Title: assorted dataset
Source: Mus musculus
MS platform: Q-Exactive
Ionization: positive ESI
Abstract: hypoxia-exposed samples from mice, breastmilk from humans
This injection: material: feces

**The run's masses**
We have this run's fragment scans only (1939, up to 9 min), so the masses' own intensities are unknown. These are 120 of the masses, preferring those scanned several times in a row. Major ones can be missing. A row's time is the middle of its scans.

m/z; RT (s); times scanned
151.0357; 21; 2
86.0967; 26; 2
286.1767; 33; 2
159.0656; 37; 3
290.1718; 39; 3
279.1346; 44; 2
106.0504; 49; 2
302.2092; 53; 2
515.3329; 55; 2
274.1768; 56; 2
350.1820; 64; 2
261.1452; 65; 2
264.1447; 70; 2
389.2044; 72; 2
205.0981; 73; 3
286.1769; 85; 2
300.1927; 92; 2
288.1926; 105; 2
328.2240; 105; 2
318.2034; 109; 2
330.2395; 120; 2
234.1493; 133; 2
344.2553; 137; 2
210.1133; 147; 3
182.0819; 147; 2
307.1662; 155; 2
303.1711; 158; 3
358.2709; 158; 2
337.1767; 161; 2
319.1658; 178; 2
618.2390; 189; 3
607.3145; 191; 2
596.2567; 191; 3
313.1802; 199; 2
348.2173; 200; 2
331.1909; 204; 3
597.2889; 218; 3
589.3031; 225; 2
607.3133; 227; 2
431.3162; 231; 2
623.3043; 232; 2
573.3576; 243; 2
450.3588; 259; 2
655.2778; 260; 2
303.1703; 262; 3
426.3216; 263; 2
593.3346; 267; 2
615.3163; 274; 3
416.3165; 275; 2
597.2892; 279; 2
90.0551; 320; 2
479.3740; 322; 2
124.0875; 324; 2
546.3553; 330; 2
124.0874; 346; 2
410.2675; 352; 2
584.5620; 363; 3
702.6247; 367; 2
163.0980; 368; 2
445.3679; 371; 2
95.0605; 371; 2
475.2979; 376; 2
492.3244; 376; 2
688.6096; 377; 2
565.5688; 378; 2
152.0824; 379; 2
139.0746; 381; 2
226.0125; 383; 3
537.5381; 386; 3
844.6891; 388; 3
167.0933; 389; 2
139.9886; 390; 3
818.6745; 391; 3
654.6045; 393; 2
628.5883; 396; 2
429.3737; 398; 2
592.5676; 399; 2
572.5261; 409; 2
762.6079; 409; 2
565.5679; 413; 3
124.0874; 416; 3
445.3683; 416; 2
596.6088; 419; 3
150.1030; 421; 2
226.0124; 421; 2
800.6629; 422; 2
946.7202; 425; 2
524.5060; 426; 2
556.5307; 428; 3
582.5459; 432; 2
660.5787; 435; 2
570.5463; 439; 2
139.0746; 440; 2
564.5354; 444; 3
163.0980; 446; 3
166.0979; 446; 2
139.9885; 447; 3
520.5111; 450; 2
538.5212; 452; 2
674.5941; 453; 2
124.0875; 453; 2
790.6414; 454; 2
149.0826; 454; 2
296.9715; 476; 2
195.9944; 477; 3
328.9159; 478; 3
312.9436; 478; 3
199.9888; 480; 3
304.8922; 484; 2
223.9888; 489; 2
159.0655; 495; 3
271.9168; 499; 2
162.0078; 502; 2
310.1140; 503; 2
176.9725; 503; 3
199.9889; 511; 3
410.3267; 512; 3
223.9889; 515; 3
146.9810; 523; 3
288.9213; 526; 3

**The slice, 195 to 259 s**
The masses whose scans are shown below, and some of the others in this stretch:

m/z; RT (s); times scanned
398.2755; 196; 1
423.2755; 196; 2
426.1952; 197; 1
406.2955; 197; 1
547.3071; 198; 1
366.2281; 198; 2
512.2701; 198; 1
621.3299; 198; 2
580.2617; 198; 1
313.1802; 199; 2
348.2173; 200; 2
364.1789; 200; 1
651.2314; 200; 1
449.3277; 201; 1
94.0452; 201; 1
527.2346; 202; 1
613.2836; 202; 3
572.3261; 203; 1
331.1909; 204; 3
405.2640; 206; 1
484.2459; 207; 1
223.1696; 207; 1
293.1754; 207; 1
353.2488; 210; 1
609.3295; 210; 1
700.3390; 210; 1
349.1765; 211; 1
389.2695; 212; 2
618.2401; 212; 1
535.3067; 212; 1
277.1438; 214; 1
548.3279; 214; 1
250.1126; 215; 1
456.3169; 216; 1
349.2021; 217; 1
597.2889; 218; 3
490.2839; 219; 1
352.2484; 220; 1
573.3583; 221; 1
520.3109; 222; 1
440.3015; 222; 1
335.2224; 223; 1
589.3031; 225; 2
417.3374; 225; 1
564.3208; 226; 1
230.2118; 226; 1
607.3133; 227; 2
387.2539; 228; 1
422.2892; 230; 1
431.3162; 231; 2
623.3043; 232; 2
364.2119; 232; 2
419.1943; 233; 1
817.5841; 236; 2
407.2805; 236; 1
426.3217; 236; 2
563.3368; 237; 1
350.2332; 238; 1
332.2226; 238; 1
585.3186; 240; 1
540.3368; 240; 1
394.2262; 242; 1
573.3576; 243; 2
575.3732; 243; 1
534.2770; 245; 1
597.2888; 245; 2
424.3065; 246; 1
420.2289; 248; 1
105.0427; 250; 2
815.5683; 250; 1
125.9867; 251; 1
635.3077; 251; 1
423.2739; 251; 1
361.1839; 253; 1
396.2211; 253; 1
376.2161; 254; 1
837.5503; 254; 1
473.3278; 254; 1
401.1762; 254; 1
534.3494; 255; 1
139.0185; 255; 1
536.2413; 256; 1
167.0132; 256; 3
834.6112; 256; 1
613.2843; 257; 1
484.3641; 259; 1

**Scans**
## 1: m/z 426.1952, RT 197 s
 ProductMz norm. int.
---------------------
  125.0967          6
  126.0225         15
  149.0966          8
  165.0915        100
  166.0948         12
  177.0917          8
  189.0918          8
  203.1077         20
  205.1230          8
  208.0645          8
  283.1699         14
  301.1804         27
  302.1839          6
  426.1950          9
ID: C21H32NO6S+; most likely C21H31NO6S as [M+H]+. No structure assigned. Confidence 0.83.
Fragment ions: 125.0967 C8H13O+ | 126.0225 C2H8NO3S+ | 149.0966 C10H13O+ | 165.0915 C10H13O2+ | 177.0917 C11H13O2+ | 189.0918 C12H13O2+ | 203.1077 C13H15O2+ | 205.1230 C13H17O2+ | 208.0645 C7H14NO4S+ | 283.1699 C19H23O2+ | 301.1804 C19H25O3+ | 426.1950 precursor

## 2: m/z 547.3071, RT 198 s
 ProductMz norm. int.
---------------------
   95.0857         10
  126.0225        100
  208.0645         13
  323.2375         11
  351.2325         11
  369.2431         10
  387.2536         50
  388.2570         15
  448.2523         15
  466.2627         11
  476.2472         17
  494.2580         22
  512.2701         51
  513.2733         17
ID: Ion formula probably C26H47N2O8S+. Another ion of the same compound would help confirm this. Confidence 0.50.
Fragment ions: 95.0857 C7H11+ | 126.0225 C2H8NO3S+ | 208.0645 C7H14NO4S+ | 387.2536 C24H35O4+ | 448.2523 C25H38NO4S+ | 466.2627 C25H40NO5S+ | 476.2472 C26H38NO5S+ | 494.2580 C26H40NO6S+ | 512.2701 C26H42NO7S+

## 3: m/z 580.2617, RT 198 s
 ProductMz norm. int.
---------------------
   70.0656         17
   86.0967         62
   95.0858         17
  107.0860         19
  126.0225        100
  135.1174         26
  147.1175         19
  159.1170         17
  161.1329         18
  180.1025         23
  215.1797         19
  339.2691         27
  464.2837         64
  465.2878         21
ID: C26H46NO9S2+; most likely C26H45NO9S2 as [M+H]+. No structure assigned. Confidence 0.94.
Chance of each structure for C26H45NO9S2 [M+H]+: taurodeoxycholic acid 3-sulfate, CC(CCC(=O)NCCS(=O)(=O)O)C1CCC2C3CCC4CC(OS(=O)(=O)O)CCC4(C)C3CC(O)C12C (0.10) | not listed (0.90)
Fragment ions: 70.0656 C4H8N+ | 86.0967 C5H12N+ | 95.0858 C7H11+ | 107.0860 C8H11+ | 126.0225 C2H8NO3S+ | 135.1174 C10H15+ | 147.1175 C11H15+ | 159.1170 C12H15+ | 161.1329 C12H17+ | 180.1025 C10H14NO2+ | 215.1797 C16H23+ | 339.2691 C24H35O+

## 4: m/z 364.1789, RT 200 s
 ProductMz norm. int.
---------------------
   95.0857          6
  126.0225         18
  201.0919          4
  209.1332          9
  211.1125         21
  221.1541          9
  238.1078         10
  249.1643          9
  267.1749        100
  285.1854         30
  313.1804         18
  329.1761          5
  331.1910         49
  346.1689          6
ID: Ion formula probably C16H30NO6S+. This scan alone may not settle the call. Some main peaks are unassigned, so the spectrum may be mixed.

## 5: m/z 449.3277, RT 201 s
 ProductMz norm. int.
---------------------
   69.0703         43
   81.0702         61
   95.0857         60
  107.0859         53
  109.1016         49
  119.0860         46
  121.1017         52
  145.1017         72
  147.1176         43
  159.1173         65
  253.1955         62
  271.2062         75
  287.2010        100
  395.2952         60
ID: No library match. Tentative formulas, best first: C28H41N4O+, score 0.21. Losses from the precursor: 3 H2O to 395.2952. By mass alone: 159.1173 C12H15+, 147.1176 C11H15+, 145.1017 C11H13+, 121.1017 C9H13+, 119.0860 C9H11+, 109.1016 C8H13+, 107.0859 C8H11+, 95.0857 C7H11+, 81.0702 C6H9+, 69.0703 C5H9+.

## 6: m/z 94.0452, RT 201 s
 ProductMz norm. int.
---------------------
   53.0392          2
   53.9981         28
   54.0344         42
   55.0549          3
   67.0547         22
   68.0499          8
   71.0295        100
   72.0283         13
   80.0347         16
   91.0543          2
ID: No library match. No confident formula.

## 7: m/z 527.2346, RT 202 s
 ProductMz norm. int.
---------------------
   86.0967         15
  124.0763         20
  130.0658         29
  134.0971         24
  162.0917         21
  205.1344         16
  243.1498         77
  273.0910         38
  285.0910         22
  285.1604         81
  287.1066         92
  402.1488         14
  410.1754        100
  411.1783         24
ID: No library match. No confident formula. By mass alone: 134.0971 C9H12N+, 130.0658 C9H8N+, 124.0763 C7H10NO+, 86.0967 C5H12N+.

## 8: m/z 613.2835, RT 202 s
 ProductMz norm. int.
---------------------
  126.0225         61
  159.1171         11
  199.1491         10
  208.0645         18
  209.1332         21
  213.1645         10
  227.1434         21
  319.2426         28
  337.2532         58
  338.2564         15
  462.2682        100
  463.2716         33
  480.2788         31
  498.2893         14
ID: Ion formula C26H49N2O10S2+; adduct and structure open. Confidence 0.99.
Fragment ions: 126.0225 C2H8NO3S+ | 159.1171 C12H15+ | 199.1491 C15H19+ | 208.0645 C7H14NO4S+ | 213.1645 C16H21+ | 227.1434 C16H19O+

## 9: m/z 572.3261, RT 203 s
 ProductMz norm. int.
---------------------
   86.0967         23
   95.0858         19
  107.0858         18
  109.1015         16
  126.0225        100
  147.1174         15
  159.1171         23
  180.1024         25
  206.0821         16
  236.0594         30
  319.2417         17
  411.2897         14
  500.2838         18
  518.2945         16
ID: C29H50NO8S+; most likely C29H49NO8S as [M+H]+. No structure assigned. Confidence 0.73.
Fragment ions: 86.0967 C5H12N+ | 95.0858 C7H11+ | 107.0858 C8H11+ | 109.1015 C8H13+ | 126.0225 C2H8NO3S+ | 147.1174 C11H15+ | 159.1171 C12H15+ | 180.1024 C10H14NO2+ | 206.0821 C11H12NO3+ | 236.0594 C8H14NO5S+ | 411.2897 C27H39O3+ | 500.2838 C29H42NO4S+ | 518.2945 C29H44NO5S+

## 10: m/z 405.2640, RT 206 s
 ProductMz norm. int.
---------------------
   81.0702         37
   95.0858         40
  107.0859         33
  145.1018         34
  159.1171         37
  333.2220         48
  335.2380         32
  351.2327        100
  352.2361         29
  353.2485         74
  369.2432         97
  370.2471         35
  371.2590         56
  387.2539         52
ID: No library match. No confident formula. Losses from the precursor: H2O to 387.2539, 2 H2O to 369.2432, 3 H2O to 351.2327. By mass alone: 159.1171 C12H15+, 145.1018 C11H13+, 107.0859 C8H11+, 95.0858 C7H11+, 81.0702 C6H9+.

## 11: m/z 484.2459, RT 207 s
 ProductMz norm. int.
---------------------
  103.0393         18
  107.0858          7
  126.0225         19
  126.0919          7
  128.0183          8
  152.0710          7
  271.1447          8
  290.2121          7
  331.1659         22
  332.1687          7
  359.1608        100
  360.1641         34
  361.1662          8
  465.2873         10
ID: Ion formula C26H34N3O6+; adduct and structure open. Confidence 0.93. Likely class: Tetrapyrroles and derivatives. This scan alone may not settle the call.
Fragment ions: 103.0393 C4H7O3+ | 107.0858 C8H11+ | 126.0919 C7H12NO+ | 152.0710 C8H10NO2+ | 271.1447 C16H19N2O2+ | 290.2121 C18H28NO2+ | 331.1659 C18H23N2O4+ | 359.1608 C19H23N2O5+

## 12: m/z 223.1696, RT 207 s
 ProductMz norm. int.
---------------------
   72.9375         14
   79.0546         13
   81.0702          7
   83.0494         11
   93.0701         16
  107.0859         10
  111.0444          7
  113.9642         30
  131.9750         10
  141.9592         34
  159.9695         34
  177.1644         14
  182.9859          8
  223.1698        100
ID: Ion formula C14H23O2+; adduct and structure open. This scan alone may not settle the call.

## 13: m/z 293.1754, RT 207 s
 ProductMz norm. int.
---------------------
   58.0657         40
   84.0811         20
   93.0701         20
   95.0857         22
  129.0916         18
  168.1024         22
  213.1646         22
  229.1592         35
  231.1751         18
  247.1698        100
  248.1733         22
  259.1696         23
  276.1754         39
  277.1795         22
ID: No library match. No confident formula. Losses from the precursor: CH2O2 to 247.1698, CH2O2 + H2O to 229.1592. By mass alone: 129.0916 C7H13O2+, 95.0857 C7H11+, 93.0701 C7H9+, 84.0811 C5H10N+, 58.0657 C3H8N+.

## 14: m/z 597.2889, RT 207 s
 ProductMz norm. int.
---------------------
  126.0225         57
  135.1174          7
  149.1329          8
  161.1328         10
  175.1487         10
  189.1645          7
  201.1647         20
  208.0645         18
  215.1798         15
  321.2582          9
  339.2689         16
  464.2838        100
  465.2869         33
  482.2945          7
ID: Ion formula C26H49N2O9S2+; adduct and structure open. Confidence 0.99. Likely class: Steroids and steroid derivatives.
Fragment ions: 126.0225 C2H8NO3S+ | 135.1174 C10H15+ | 149.1329 C11H17+ | 161.1328 C12H17+ | 175.1487 C13H19+ | 189.1645 C14H21+ | 201.1647 C15H21+ | 208.0645 C7H14NO4S+ | 215.1798 C16H23+ | 339.2689 C24H35O+

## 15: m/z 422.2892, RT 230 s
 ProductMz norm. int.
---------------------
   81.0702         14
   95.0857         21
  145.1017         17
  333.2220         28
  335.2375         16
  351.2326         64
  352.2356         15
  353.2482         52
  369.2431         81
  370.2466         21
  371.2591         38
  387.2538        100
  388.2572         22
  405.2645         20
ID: Tentatively 3a-7,12-diketo-cholanic-acid, CC(CCC(=O)O)C1CCC2C3C(=O)CC4CC(O)CCC4(C)C3CC(=O)C12C or a related isomer (C24H36O5, [M+NH4]+). Confidence 0.64.
Chance of each structure for C24H36O5 [M+NH4]+: 3a-7,12-diketo-cholanic-acid, CC(CCC(=O)O)C1CCC2C3C(=O)CC4CC(O)CCC4(C)C3CC(=O)C12C (0.34) | 3alpha-Hydroxy-1,7-dioxo-5beta-cholan-24-oic Acid, CC(CCC(=O)O)C1CCC2C3C(=O)CC4CC(O)CC(=O)C4(C)C3CCC12C (0.05) | CC(CCC(=O)O)C1CCC2C3CC(=O)C4CC(=O)CCC4(C)C3CC(O)C12C (0.03) | not listed (0.58)
Fragment ions: 81.0702 C6H9+ | 95.0857 C7H11+ | 145.1017 C11H13+ | 333.2220 C24H29O+ | 351.2326 C24H31O2+ | 369.2431 C24H33O3+ | 387.2538 C24H35O4+ | 405.2645 C24H37O5+

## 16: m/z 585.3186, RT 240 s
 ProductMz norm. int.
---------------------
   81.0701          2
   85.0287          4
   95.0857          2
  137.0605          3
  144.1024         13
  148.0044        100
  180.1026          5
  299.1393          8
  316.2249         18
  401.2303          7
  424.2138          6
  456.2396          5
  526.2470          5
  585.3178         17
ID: Ion formula probably C27H50N2NaO8S+. Confidence 0.65.
Chance of each structure for C27H50N2O8S [M+Na]+: C[N+](C)(C)CC(CC(=O)[O-])OC(=O)CCCCCCCC=CCCCCCCCC(=O)NCCS(=O)(=O)O (in silico) (0.15) | not listed (0.85)
Fragment ions: 85.0287 C4H5O2+ | 144.1024 C7H14NO2+ | 148.0044 C2H7NNaO3S+ | 180.1026 C10H14NO2+ | 299.1393 C17H19N2O3+ | 316.2249 C18H31NNaO2+ | 424.2138 C20H35NNaO5S+ | 456.2396 C21H39NNaO6S+ | 526.2470 C24H41NNaO8S+ | 585.3178 precursor

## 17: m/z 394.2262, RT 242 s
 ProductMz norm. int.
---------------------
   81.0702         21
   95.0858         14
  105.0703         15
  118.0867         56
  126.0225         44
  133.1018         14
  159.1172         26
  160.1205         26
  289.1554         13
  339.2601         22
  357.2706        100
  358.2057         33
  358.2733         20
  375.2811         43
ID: Ion formula C18H36NO6S+; adduct and structure open. This scan alone may not settle the call. Confidence 0.92.
Fragment ions: 81.0702 C6H9+ | 95.0858 C7H11+ | 105.0703 C8H9+ | 133.1018 C10H13+ | 159.1172 C12H15+ | 358.2057 C18H32NO4S+

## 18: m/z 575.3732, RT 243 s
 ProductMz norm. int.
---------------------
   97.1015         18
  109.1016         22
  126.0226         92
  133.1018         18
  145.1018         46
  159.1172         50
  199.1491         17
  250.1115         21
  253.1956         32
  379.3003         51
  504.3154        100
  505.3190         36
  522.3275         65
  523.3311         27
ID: Tentatively CC(CCCC(C)C1CCC2C3C(O)CC4CC(O)CCC4(C)C3CC(O)C12C)C(=O)NCCS(=O)(=O)O or a related isomer (C29H51NO7S, [M+NH4]+). Confidence 0.52.
Chance of each structure for C29H51NO7S [M+NH4]+: CC(CCCC(C)C1CCC2C3C(O)CC4CC(O)CCC4(C)C3CC(O)C12C)C(=O)NCCS(=O)(=O)O (0.27) | CC(CCCC(C)C1CCC2C3C(O)CC4CC(O)CC(O)C4(C)C3CCC12C)C(=O)NCCS(=O)(=O)O (0.03) | not listed (0.70)
Fragment ions: 97.1015 C7H13+ | 109.1016 C8H13+ | 126.0226 C2H8NO3S+ | 133.1018 C10H13+ | 145.1018 C11H13+ | 159.1172 C12H15+ | 199.1491 C15H19+ | 250.1115 C10H20NO4S+ | 253.1956 C19H25+ | 504.3154 C29H46NO4S+ | 522.3275 C29H48NO5S+

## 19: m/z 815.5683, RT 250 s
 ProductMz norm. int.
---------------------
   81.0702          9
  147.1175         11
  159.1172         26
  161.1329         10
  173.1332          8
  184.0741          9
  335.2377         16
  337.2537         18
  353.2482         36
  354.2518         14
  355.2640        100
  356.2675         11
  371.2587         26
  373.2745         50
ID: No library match. No confident formula. By mass alone: 173.1332 C13H17+, 161.1329 C12H17+, 159.1172 C12H15+, 147.1175 C11H15+, 81.0702 C6H9+.

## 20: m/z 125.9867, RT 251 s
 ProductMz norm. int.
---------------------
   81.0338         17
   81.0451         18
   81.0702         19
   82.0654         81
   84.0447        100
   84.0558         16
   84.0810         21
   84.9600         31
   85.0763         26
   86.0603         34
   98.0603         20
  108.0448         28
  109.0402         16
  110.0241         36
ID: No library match. No confident formula.

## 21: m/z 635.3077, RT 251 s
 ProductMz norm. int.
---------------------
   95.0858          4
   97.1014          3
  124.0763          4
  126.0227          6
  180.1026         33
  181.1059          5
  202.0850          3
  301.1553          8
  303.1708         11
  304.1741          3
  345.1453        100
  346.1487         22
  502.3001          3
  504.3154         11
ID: C34H43N4O8+; most likely C34H42N4O8 as [M+H]+. No structure assigned. Confidence 0.83.
Fragment ions: 180.1026 C10H14NO2+ | 301.1553 C17H21N2O3+ | 303.1708 C17H23N2O3+ | 345.1453 C18H21N2O5+

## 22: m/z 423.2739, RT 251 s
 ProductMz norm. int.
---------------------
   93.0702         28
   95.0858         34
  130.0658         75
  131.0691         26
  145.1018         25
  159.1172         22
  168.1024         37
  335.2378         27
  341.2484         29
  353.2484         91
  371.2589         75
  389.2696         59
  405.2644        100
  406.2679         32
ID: Ion formula C24H39O6+; adduct and structure open. This scan alone may not settle the call.

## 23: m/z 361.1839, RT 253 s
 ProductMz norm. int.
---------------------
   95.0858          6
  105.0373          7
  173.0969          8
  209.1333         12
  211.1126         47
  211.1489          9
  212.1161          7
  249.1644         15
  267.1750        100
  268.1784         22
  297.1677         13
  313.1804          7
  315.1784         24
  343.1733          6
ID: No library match. Tentative formulas, best first: C21H29O3S+, score 0.53. If C21H29O3S+: fragment formulas: 343.1733 C21H27O2S+, 315.1784 C20H27OS+, 313.1804 C20H25O3+, 297.1677 C20H25S+, 267.1750 C19H23O+, 249.1644 C19H21+, 211.1489 C16H19+, 211.1126 C15H15O+, 209.1333 C16H17+, 173.0969 C12H13O+, 105.0373 C4H9OS+, 95.0858 C7H11+. Losses from the precursor: CH2O2 to 315.1784, CH2O2 + H2O to 297.1677.

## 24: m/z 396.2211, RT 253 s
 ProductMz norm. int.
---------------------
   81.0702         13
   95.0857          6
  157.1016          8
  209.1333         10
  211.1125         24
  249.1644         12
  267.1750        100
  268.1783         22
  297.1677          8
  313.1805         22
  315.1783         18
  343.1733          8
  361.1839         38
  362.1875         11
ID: C21H34NO4S+; most likely C21H30O4S as [M+NH4]+. No structure assigned. Confidence 0.89.
Fragment ions: 81.0702 C6H9+ | 95.0857 C7H11+ | 157.1016 C12H13+ | 209.1333 C16H17+ | 211.1125 C15H15O+ | 249.1644 C19H21+ | 267.1750 C19H23O+ | 297.1677 C20H25S+ | 313.1805 C20H25O3+ | 315.1783 C20H27OS+ | 343.1733 C21H27O2S+ | 361.1839 C21H29O3S+

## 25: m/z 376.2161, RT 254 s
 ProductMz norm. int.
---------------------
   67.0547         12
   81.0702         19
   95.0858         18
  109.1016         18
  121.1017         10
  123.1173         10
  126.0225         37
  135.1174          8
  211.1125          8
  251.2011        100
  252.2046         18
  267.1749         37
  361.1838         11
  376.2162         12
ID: Tentatively the lipid FA 16:2;O amide of taurine (C18H33NO5S, [M+H]+). Confidence 0.63.
Fragment ions: 67.0547 C5H7+ | 81.0702 C6H9+ | 95.0858 C7H11+ | 109.1016 C8H13+ | 121.1017 C9H13+ | 123.1173 C9H15+ | 126.0225 C2H8NO3S+ | 135.1174 C10H15+ | 211.1125 C15H15O+ | 251.2011 C16H27O2+ | 376.2162 precursor

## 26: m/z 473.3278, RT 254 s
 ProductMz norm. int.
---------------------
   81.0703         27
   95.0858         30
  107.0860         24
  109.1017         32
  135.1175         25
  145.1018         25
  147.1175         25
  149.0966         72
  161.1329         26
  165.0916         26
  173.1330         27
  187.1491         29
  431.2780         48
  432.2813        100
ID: C29H45O5+; most likely C29H44O5 as [M+H]+. No structure assigned. Confidence 0.91.
Fragment ions: 81.0703 C6H9+ | 95.0858 C7H11+ | 107.0860 C8H11+ | 109.1017 C8H13+ | 135.1175 C10H15+ | 145.1018 C11H13+ | 147.1175 C11H15+ | 149.0966 C10H13O+ | 161.1329 C12H17+ | 165.0916 C10H13O2+ | 173.1330 C13H17+ | 187.1491 C14H19+

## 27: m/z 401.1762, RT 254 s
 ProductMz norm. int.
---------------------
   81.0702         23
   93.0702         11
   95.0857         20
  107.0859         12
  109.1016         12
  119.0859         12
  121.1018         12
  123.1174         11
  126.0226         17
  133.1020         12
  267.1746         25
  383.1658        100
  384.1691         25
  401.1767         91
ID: Comes out with scan 24, and together they fit one molecule, C21H30O4S, as [M+NH4]+ there and [M+Na]+ here. So this ion is probably C21H30NaO4S+.
Fragment ions: 81.0702 C6H9+ | 93.0702 C7H9+ | 95.0857 C7H11+ | 107.0859 C8H11+ | 109.1016 C8H13+ | 119.0859 C9H11+ | 121.1018 C9H13+ | 123.1174 C9H15+ | 133.1020 C10H13+ | 267.1746 C19H23O+ | 383.1658 C21H28NaO3S+ | 401.1767 precursor

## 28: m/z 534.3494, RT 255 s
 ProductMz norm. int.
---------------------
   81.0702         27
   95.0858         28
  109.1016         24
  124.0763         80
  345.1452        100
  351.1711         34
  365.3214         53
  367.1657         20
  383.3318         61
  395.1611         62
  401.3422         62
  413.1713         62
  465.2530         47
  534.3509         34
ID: Ion formula probably C27H52NO7S+. This scan alone may not settle the call.

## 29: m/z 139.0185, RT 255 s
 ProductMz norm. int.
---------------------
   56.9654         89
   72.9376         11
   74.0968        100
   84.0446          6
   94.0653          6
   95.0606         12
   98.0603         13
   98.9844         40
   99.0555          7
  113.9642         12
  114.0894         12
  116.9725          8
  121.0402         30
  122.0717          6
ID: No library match. No confident formula.

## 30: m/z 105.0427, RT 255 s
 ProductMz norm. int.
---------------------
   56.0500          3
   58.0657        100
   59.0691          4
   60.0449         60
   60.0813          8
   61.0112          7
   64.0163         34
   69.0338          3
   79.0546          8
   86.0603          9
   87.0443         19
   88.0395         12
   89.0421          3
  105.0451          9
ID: Ion formula C4H6N2Na+; adduct and structure open. Another ion of the same compound would help confirm this. Some main peaks are unassigned, so the spectrum may be mixed.

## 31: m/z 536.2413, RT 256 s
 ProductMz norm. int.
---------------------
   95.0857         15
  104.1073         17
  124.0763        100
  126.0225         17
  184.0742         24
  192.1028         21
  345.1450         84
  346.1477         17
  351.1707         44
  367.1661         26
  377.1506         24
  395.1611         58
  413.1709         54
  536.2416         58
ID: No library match. No confident formula. By mass alone: 124.0763 C7H10NO+, 104.1073 C5H14NO+, 95.0857 C7H11+.

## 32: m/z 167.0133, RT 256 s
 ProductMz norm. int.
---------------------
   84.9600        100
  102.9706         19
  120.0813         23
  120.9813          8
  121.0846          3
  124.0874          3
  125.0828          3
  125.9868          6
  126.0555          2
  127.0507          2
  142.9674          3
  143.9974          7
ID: Probably not a sample metabolite as such: calcium adduct ion, CaC5H7N2O2+. Confidence 0.86.

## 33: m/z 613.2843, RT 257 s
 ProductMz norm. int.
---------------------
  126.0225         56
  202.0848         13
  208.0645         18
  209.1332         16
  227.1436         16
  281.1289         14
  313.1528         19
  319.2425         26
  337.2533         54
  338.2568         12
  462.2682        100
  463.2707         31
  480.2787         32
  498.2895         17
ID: Ion formula C26H49N2O10S2+; adduct and structure open. Confidence 0.99. Likely class: Steroids and steroid derivatives.
Fragment ions: 126.0225 C2H8NO3S+ | 208.0645 C7H14NO4S+ | 227.1436 C16H19O+ | 281.1289 C17H17N2O2+

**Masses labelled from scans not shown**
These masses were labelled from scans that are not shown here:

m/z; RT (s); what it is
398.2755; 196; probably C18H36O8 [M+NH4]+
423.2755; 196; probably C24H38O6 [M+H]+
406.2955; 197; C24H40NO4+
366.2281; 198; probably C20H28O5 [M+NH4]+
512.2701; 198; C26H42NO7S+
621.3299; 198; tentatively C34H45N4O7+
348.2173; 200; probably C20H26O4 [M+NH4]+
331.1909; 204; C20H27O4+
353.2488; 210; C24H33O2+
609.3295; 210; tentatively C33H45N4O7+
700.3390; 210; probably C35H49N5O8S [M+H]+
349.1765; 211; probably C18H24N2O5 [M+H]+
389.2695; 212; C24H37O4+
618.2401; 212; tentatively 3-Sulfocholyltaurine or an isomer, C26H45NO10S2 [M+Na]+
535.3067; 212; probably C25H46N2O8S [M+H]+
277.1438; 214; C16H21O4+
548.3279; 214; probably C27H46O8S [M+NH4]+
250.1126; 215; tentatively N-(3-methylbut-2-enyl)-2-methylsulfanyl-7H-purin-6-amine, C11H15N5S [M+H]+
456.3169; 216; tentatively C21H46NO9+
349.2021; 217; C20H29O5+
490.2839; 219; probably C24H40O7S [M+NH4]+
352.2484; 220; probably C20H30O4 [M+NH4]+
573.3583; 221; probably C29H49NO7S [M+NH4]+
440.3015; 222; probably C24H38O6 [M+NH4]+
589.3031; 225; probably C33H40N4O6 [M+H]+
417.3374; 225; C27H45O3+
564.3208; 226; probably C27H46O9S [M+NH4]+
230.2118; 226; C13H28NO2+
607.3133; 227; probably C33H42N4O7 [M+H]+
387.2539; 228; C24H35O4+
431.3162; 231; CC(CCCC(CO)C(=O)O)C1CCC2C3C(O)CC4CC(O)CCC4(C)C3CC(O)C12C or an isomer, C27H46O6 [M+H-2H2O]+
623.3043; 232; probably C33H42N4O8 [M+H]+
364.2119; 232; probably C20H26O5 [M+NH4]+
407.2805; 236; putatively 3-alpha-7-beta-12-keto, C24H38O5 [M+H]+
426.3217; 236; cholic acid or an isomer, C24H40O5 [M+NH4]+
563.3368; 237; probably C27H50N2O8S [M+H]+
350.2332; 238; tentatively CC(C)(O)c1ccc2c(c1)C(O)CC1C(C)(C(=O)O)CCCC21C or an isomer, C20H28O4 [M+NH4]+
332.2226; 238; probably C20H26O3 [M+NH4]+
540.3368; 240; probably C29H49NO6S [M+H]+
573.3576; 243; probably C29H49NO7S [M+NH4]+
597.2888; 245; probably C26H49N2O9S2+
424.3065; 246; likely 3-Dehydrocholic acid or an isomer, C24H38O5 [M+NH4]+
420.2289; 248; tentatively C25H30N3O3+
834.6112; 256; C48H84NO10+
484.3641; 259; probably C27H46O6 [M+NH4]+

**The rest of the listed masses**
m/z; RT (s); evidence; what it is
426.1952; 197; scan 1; probably C21H31NO6S [M+H]+
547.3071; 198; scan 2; tentatively C26H47N2O8S+
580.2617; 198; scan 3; probably C26H45NO9S2 [M+H]+
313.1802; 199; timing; probably [M+H-2H2O]+ of the molecule that gives 366.2281 (C20H28O5)
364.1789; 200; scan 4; tentatively C16H30NO6S+ (the spectrum may be mixed)
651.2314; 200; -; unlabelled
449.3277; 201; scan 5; unlabelled
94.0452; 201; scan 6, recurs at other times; unlabelled (perhaps background, or a peak's tail)
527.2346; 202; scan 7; unlabelled
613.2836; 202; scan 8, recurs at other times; C26H49N2O10S2+ (perhaps background, or a peak's tail)
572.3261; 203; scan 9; probably C29H49NO8S [M+H]+
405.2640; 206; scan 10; unlabelled
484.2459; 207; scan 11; probably C26H34N3O6+
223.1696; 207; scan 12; probably C14H23O2+
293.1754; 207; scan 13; unlabelled
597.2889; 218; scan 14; C26H49N2O9S2+
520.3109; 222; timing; probably [M+H-2H2O]+ of the molecule that gives 573.3583 (C29H49NO7S)
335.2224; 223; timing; probably [M+H]+ of the molecule that gives 352.2484 (C20H30O4)
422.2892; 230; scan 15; tentatively 3a-7,12-diketo-cholanic-acid or an isomer, C24H36O5 [M+NH4]+
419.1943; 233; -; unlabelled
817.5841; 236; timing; probably [2M+H]+ of the molecule that gives 426.3217 (cholic acid or an isomer)
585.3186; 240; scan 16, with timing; probably [M+Na]+ of the molecule that gives 563.3368 (C27H50N2O8S)
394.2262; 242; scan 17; probably C18H36NO6S+
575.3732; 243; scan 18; tentatively CC(CCCC(C)C1CCC2C3C(O)CC4CC(O)CCC4(C)C3CC(O)C12C)C(=O)NCCS(=O)(=O)O or an isomer, C29H51NO7S [M+NH4]+
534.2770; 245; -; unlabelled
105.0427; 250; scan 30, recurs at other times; probably C4H6N2Na+ (the spectrum may be mixed) (perhaps background, or a peak's tail)
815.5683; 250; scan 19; unlabelled
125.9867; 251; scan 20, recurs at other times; unlabelled (perhaps background, or a peak's tail)
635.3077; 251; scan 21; probably C34H42N4O8 [M+H]+
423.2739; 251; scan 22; probably C24H39O6+
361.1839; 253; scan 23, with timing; probably [M+H-H2O]+ of the molecule that gives 396.2211 (C21H30O4S)
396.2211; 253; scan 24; probably C21H30O4S [M+NH4]+
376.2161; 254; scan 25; tentatively FA 16:2;O amide of taurine, C18H33NO5S [M+H]+
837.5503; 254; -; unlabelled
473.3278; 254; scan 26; probably C29H44O5 [M+H]+
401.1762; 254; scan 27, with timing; probably [M+Na]+ of the molecule that gives 396.2211 (C21H30O4S)
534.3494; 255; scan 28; tentatively C27H52NO7S+
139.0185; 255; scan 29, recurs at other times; unlabelled (perhaps background, or a peak's tail)
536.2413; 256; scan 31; unlabelled
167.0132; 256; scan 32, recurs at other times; probably a calcium adduct ion (perhaps background, or a peak's tail)
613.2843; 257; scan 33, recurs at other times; C26H49N2O10S2+ (perhaps background, or a peak's tail)

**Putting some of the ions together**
- At 198 s, 2 masses probably come from one molecule, C20H28O5: 366.2281 [M+NH4]+ and 313.1802 [M+H-2H2O]+.
- At 220 s, 2 masses probably come from one molecule, C20H30O4: 352.2484 [M+NH4]+ and 335.2224 [M+H]+.
- At 221 s, 2 masses probably come from one molecule, C29H49NO7S: 573.3583 [M+NH4]+ and 520.3109 [M+H-2H2O]+.
- At 236 s, 2 masses probably come from one molecule, cholic acid or an isomer (C24H40O5): 426.3217 [M+NH4]+ and 817.5841 [2M+H]+.
- At 237 s, 2 masses probably come from one molecule, C27H50N2O8S: 563.3368 [M+H]+ and 585.3186 [M+Na]+.
- At 253 s, 3 masses probably come from one molecule, C21H30O4S: 396.2211 [M+NH4]+, 401.1762 [M+Na]+ and 361.1839 [M+H-H2O]+.